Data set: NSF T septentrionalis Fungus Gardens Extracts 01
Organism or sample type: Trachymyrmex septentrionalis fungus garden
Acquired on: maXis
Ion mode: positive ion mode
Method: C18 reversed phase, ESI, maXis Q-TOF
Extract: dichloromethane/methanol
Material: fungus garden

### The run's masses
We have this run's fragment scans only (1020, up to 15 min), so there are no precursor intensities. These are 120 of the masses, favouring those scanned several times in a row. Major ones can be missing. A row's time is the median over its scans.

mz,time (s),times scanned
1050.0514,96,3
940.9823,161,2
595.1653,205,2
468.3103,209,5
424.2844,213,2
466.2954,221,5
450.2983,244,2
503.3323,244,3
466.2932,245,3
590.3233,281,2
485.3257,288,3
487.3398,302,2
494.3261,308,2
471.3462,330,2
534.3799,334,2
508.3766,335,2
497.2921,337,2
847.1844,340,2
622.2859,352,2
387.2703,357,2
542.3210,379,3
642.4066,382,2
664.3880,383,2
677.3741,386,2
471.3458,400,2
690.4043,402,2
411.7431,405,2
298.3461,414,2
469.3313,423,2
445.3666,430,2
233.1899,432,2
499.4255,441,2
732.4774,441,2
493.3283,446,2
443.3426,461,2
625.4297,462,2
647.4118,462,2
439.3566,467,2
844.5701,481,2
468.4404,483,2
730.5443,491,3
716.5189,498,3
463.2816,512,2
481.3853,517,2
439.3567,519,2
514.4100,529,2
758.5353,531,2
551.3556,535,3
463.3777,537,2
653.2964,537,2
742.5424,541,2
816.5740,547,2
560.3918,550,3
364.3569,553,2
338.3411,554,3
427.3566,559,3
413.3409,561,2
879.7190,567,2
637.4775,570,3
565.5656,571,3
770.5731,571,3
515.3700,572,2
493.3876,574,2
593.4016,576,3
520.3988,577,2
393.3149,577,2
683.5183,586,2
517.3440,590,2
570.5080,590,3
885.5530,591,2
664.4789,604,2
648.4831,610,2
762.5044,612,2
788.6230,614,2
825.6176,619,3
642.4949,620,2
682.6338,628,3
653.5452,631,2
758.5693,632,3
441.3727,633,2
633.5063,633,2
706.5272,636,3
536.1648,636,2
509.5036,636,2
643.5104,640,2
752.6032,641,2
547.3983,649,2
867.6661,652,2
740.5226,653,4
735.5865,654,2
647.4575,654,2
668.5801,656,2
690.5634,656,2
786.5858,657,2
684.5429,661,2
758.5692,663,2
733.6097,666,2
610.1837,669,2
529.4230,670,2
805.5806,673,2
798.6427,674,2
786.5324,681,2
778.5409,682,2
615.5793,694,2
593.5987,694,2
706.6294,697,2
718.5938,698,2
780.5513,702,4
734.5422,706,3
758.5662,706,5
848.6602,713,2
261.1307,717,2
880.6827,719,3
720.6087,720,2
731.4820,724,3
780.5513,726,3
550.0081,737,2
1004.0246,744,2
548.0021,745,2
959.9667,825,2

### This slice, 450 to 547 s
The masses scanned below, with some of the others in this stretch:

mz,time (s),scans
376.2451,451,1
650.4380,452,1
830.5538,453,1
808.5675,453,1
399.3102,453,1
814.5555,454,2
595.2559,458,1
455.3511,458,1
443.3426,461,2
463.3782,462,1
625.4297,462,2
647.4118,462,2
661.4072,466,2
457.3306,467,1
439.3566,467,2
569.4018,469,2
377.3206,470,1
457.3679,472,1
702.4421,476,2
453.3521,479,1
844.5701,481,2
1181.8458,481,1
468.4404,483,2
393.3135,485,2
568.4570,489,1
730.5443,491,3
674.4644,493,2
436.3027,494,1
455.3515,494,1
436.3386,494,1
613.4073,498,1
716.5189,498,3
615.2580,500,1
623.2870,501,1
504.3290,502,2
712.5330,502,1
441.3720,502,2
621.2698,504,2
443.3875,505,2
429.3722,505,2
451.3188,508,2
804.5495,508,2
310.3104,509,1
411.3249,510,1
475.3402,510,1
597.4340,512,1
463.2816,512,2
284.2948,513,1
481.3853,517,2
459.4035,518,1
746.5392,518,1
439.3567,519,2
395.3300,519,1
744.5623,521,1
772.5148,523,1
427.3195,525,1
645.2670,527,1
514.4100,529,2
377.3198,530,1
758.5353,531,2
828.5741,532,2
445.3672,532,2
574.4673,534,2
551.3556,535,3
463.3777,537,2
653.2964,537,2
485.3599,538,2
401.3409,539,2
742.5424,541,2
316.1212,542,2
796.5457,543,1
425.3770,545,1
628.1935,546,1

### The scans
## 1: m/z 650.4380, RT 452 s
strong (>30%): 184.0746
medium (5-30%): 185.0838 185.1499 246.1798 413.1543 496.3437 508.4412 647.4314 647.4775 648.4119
Likely the lipid PC 25:1;O (C33H64NO9P, [M+H]+). (p = 0.74)

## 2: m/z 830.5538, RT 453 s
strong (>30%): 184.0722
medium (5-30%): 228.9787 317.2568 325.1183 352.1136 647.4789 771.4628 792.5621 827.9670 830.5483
Tentative composition C44H81NO11P+. (p = 0.81)

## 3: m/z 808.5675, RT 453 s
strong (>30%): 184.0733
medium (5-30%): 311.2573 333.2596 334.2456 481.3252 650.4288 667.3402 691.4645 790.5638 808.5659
A weak lead: PS 36:0;O, C42H82NO11P, [M+H]+. (p = 0.57)

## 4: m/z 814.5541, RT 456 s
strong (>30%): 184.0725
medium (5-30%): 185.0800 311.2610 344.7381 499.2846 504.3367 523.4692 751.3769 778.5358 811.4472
A weak lead: PC 36:4;O2, C44H80NO10P, [M+H]+. This scan alone may not settle the call. (p = 0.68)

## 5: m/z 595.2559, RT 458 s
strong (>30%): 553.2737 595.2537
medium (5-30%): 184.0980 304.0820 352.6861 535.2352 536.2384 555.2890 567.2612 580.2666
Tentative composition C34H35N4O6+. This scan alone may not settle the call.

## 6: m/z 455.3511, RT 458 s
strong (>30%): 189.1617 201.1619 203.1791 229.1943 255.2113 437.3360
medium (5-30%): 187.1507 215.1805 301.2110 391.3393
Ion formula C30H47O3+; adduct and structure open.

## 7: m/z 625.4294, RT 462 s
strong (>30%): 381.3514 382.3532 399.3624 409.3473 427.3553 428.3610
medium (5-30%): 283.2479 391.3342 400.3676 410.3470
Ion C35H61O9+, likely [M+H]+ of C35H60O9; structure open. (p = 0.95) Likely class: Steroids and steroid derivatives.

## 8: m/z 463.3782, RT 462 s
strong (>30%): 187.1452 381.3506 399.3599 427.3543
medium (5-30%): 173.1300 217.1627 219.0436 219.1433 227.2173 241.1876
Tentative composition C29H51O4+. Some main peaks are unassigned, so the spectrum may be mixed.

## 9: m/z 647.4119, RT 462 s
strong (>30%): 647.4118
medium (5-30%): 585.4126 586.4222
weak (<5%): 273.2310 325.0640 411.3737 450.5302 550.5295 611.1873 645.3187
Appears at about the same time as scan 7, and the two masses fit one molecule, C35H60O9, as [M+H]+ there and [M+Na]+ here. So this ion is probably C35H60NaO9+.

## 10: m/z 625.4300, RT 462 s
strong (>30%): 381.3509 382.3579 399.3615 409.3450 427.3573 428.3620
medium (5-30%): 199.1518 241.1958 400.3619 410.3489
Ion C35H61O9+, likely [M+H]+ of C35H60O9; structure open. (p = 0.94) Likely class: Steroids and steroid derivatives.

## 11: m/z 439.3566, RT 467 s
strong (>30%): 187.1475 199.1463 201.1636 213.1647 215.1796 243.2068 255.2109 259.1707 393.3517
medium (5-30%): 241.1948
Ion formula C30H47O2+; adduct and structure open. (p = 1.00)

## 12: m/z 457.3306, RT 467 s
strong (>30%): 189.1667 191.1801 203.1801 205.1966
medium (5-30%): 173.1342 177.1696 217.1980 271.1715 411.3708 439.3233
Ion formula C29H45O4+; adduct and structure open. Some main peaks are unassigned, so the spectrum may be mixed.

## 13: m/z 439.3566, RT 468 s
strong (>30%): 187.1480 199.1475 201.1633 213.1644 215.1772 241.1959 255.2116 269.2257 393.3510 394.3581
Ion formula C30H47O2+; adduct and structure open. (p = 1.00)

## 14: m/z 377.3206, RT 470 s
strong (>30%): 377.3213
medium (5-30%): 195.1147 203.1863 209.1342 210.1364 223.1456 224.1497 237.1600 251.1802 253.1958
Tentative composition C28H41+. Another ion of the same compound would help confirm this.

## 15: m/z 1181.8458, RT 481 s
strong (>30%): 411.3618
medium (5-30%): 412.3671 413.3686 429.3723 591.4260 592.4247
Ion formula C70H117O14+; adduct and structure open. (p = 0.92) Likely class: Steroids and steroid derivatives.

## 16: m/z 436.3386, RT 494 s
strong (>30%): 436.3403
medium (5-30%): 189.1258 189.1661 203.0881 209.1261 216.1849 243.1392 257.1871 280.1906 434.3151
Tentative composition C24H47NNaO4+. Another ion of the same compound would help confirm this.

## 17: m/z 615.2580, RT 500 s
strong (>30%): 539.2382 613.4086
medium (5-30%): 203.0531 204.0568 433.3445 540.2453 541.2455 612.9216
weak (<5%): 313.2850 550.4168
Tentative composition C34H40NaO9+. (p = 0.66).
Chance of each structure for C34H40O9 [M+Na]+:
17% COc1cc(CC2CC#CC3CCCC34CCC(C4)Oc3cc(cc(O)c3O)C3CC(OC(=O)CO)CC2O3)ccc1O (in silico)
83% other

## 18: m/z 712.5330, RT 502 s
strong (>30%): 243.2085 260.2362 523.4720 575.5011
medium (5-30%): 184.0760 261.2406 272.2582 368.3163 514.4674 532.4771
A weak lead: HexCer 34:3;O3, C40H73NO9, [M+H]+. This scan alone may not settle the call. (p = 0.69)

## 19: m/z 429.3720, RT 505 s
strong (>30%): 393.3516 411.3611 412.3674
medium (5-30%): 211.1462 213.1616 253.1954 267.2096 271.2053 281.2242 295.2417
Ion formula C29H49O2+; adduct and structure open. (p = 1.00)

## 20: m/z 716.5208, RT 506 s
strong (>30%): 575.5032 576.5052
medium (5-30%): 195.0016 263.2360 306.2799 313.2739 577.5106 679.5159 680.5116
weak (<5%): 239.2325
phosphatidylethanolamine; PE 34:2; C39H74NO8P; [M+H]+.

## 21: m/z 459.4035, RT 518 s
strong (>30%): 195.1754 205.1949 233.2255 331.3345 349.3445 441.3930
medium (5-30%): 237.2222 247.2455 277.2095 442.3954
A weak lead: MG 24:0;O, C27H54O5, [M+H]+. Some main peaks are unassigned, so the spectrum may be mixed.

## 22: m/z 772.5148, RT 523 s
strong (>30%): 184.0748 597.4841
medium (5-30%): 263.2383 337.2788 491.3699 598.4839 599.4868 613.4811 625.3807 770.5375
A weak lead: PS 35:3, C41H74NO10P, [M+H]+. This scan alone may not settle the call. (p = 0.66)

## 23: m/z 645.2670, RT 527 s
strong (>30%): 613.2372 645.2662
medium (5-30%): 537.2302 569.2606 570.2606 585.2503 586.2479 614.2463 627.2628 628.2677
Tentative composition C35H42NaO10+.

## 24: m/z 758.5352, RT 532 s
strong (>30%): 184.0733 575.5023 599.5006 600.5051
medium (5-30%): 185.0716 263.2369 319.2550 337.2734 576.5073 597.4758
Tentative composition C41H77NO9P+. This scan alone may not settle the call. (p = 0.74)

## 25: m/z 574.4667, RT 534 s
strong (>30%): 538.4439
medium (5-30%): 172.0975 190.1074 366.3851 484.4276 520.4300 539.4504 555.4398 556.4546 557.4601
Tentative composition C32H64NO7+. This scan alone may not settle the call. (p = 0.79)

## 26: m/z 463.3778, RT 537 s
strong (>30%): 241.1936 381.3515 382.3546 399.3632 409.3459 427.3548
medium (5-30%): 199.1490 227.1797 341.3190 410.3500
Ion C29H51O4+, likely [M+H]+ of C29H50O4; structure open. (p = 0.98)

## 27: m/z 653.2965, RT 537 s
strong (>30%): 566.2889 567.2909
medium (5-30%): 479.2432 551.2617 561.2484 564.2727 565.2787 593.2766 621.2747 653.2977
Ion C37H41N4O7+, likely [M+H]+ of C37H40N4O7; structure open. (p = 0.95). Likely class: Tetrapyrroles and derivatives.
Chance of each structure for C37H40N4O7 [M+H]+:
15% C=Cc1c(C)c2cc3nc(c4c5nc(cc6[nH]c(cc1[nH]2)c(C)c6CC)C(C)=C5C(=O)OC4(OC)C(=O)OC)C(CCC(=O)OC)C3C
5% C=Cc1c(C)c2cc3nc(c(C(=O)C(=O)OC)c4nc(cc5[nH]c(cc1[nH]2)c(C)c5CC)C(C)=C4C(=O)OC)C(CCC(=O)OC)C3C (in silico)
80% other

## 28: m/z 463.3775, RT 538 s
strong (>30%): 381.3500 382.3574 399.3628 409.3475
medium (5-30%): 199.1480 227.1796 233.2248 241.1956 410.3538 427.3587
Ion C29H51O4+, likely [M+H]+ of C29H50O4; structure open. (p = 0.96)

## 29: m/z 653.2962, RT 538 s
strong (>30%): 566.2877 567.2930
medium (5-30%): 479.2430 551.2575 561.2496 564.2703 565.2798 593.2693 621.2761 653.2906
Ion C37H41N4O7+, likely [M+H]+ of C37H40N4O7; structure open. (p = 0.95). Likely class: Tetrapyrroles and derivatives.
Chance of each structure for C37H40N4O7 [M+H]+:
15% C=Cc1c(C)c2cc3nc(c4c5nc(cc6[nH]c(cc1[nH]2)c(C)c6CC)C(C)=C5C(=O)OC4(OC)C(=O)OC)C(CCC(=O)OC)C3C
5% C=Cc1c(C)c2cc3nc(c(C(=O)C(=O)OC)c4nc(cc5[nH]c(cc1[nH]2)c(C)c5CC)C(C)=C4C(=O)OC)C(CCC(=O)OC)C3C (in silico)
80% other

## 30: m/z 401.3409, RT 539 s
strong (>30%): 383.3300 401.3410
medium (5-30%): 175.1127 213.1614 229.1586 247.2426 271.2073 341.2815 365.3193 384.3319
Ion formula C27H45O2+; adduct and structure open. (p = 1.00). Likely class: Steroids and steroid derivatives.
Chance of each structure for C27H44O2 [M+H]+:
46% alfacalcidol, C=C1C(=CC=C2CCCC3(C)C2CCC3C(C)CCCC(C)C)CC(O)CC1O
18% Calcidiol, C=C1CCC(O)CC1=CC=C1CCCC2(C)C1CCC2C(C)CCCC(C)(C)O
3% Cholesta-5,7-diene-1,3-diol, CC(C)CCCC(C)C1CCC2C3=CC=C4CC(O)CC(O)C4(C)C3CCC21C
33% other

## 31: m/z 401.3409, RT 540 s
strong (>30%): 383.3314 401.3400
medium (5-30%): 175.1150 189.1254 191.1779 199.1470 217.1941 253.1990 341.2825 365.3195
Ion formula C27H45O2+; adduct and structure open. (p = 1.00). Likely class: Steroids and steroid derivatives.
Chance of each structure for C27H44O2 [M+H]+:
31% alfacalcidol, C=C1C(=CC=C2CCCC3(C)C2CCC3C(C)CCCC(C)C)CC(O)CC1O
15% Calcidiol, C=C1CCC(O)CC1=CC=C1CCCC2(C)C1CCC2C(C)CCCC(C)(C)O
8% cholesta-5,7-dien-3beta,25-diol, CC(CCCC(C)(C)O)C1CCC2C3=CC=C4CC(O)CCC4(C)C3CCC21C
46% other

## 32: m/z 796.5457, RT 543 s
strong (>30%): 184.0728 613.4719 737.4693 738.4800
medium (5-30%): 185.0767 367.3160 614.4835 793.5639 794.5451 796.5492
Tentative composition C42H80NNaO9P+. (p = 0.57)

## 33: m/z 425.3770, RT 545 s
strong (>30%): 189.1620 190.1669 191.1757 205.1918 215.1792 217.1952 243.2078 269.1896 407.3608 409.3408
Ion formula C30H49O+; adduct and structure open. Some main peaks are unassigned, so the spectrum may be mixed.

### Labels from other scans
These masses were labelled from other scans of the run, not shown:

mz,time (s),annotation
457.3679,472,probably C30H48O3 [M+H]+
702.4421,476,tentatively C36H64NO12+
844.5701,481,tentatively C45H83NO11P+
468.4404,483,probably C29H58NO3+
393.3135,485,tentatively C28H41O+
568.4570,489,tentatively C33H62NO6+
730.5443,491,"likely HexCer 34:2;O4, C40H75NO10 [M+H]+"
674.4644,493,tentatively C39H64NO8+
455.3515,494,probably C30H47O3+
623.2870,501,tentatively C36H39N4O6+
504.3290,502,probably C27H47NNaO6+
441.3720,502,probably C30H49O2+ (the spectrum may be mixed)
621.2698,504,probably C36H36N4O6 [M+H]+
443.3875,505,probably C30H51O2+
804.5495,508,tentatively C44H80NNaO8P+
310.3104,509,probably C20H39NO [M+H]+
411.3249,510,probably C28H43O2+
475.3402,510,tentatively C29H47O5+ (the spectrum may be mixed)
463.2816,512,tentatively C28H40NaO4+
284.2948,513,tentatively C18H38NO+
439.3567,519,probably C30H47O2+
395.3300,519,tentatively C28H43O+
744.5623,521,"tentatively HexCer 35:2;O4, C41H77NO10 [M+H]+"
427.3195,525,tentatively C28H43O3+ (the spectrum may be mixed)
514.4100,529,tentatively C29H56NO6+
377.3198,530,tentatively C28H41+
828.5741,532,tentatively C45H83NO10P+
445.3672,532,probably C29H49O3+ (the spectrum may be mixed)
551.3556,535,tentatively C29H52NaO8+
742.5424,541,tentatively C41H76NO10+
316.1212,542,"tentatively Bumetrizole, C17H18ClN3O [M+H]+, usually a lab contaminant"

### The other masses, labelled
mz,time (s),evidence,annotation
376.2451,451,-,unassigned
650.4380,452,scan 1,"likely PC 25:1;O, C33H64NO9P [M+H]+"
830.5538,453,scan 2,tentatively C44H81NO11P+
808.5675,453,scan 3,"tentatively PS 36:0;O, C42H82NO11P [M+H]+"
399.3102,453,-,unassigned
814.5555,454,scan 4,"tentatively PC 36:4;O2, C44H80NO10P [M+H]+"
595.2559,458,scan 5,tentatively C34H35N4O6+
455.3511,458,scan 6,probably C30H47O3+
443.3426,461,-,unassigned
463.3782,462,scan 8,tentatively C29H51O4+ (the spectrum may be mixed)
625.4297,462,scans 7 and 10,probably C35H60O9 [M+H]+
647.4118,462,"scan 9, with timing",probably [M+Na]+ of the molecule that gives 625.4297 (C35H60O9)
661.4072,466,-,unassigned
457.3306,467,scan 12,probably C29H45O4+ (the spectrum may be mixed)
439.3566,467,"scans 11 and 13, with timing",probably [M+H-H2O]+ of the molecule that gives 457.3679 (C30H48O3)
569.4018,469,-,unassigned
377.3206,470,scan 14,tentatively C28H41+
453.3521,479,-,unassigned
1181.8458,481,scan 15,C70H117O14+
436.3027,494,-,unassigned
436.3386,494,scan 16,tentatively C24H47NNaO4+
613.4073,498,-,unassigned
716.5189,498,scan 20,"PE 34:2, C39H74NO8P [M+H]+"
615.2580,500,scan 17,tentatively C34H40NaO9+
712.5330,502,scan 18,"tentatively HexCer 34:3;O3, C40H73NO9 [M+H]+"
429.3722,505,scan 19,C29H49O2+
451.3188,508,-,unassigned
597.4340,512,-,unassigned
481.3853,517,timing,probably [M+Na]+ of the molecule that gives 459.4035 (tentatively MG 24:0;O)
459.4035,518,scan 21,"tentatively MG 24:0;O, C27H54O5 [M+H]+ (the spectrum may be mixed)"
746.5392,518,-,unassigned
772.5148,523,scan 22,"tentatively PS 35:3, C41H74NO10P [M+H]+"
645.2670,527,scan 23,tentatively C35H42NaO10+
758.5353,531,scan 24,tentatively C41H77NO9P+
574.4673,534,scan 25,tentatively C32H64NO7+
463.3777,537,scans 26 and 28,probably C29H50O4 [M+H]+
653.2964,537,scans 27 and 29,probably C37H40N4O7 [M+H]+
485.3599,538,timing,probably [M+Na]+ of the molecule that gives 463.3777 (C29H50O4)
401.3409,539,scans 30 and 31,C27H45O2+
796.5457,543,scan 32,tentatively C42H80NNaO9P+
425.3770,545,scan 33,probably C30H49O+ (the spectrum may be mixed)
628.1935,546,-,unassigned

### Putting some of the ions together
- At 462 s, 2 masses probably come from one molecule, C35H60O9: 625.4297 [M+H]+ and 647.4118 [M+Na]+.
- At 472 s, 2 masses probably come from one molecule, C30H48O3: 457.3679 [M+H]+ and 439.3566 [M+H-H2O]+.
- At 518 s, 2 masses probably come from one molecule, tentatively MG 24:0;O (C27H54O5): 459.4035 [M+H]+ and 481.3853 [M+Na]+.
- At 537 s, 2 masses probably come from one molecule, C29H50O4: 463.3777 [M+H]+ and 485.3599 [M+Na]+.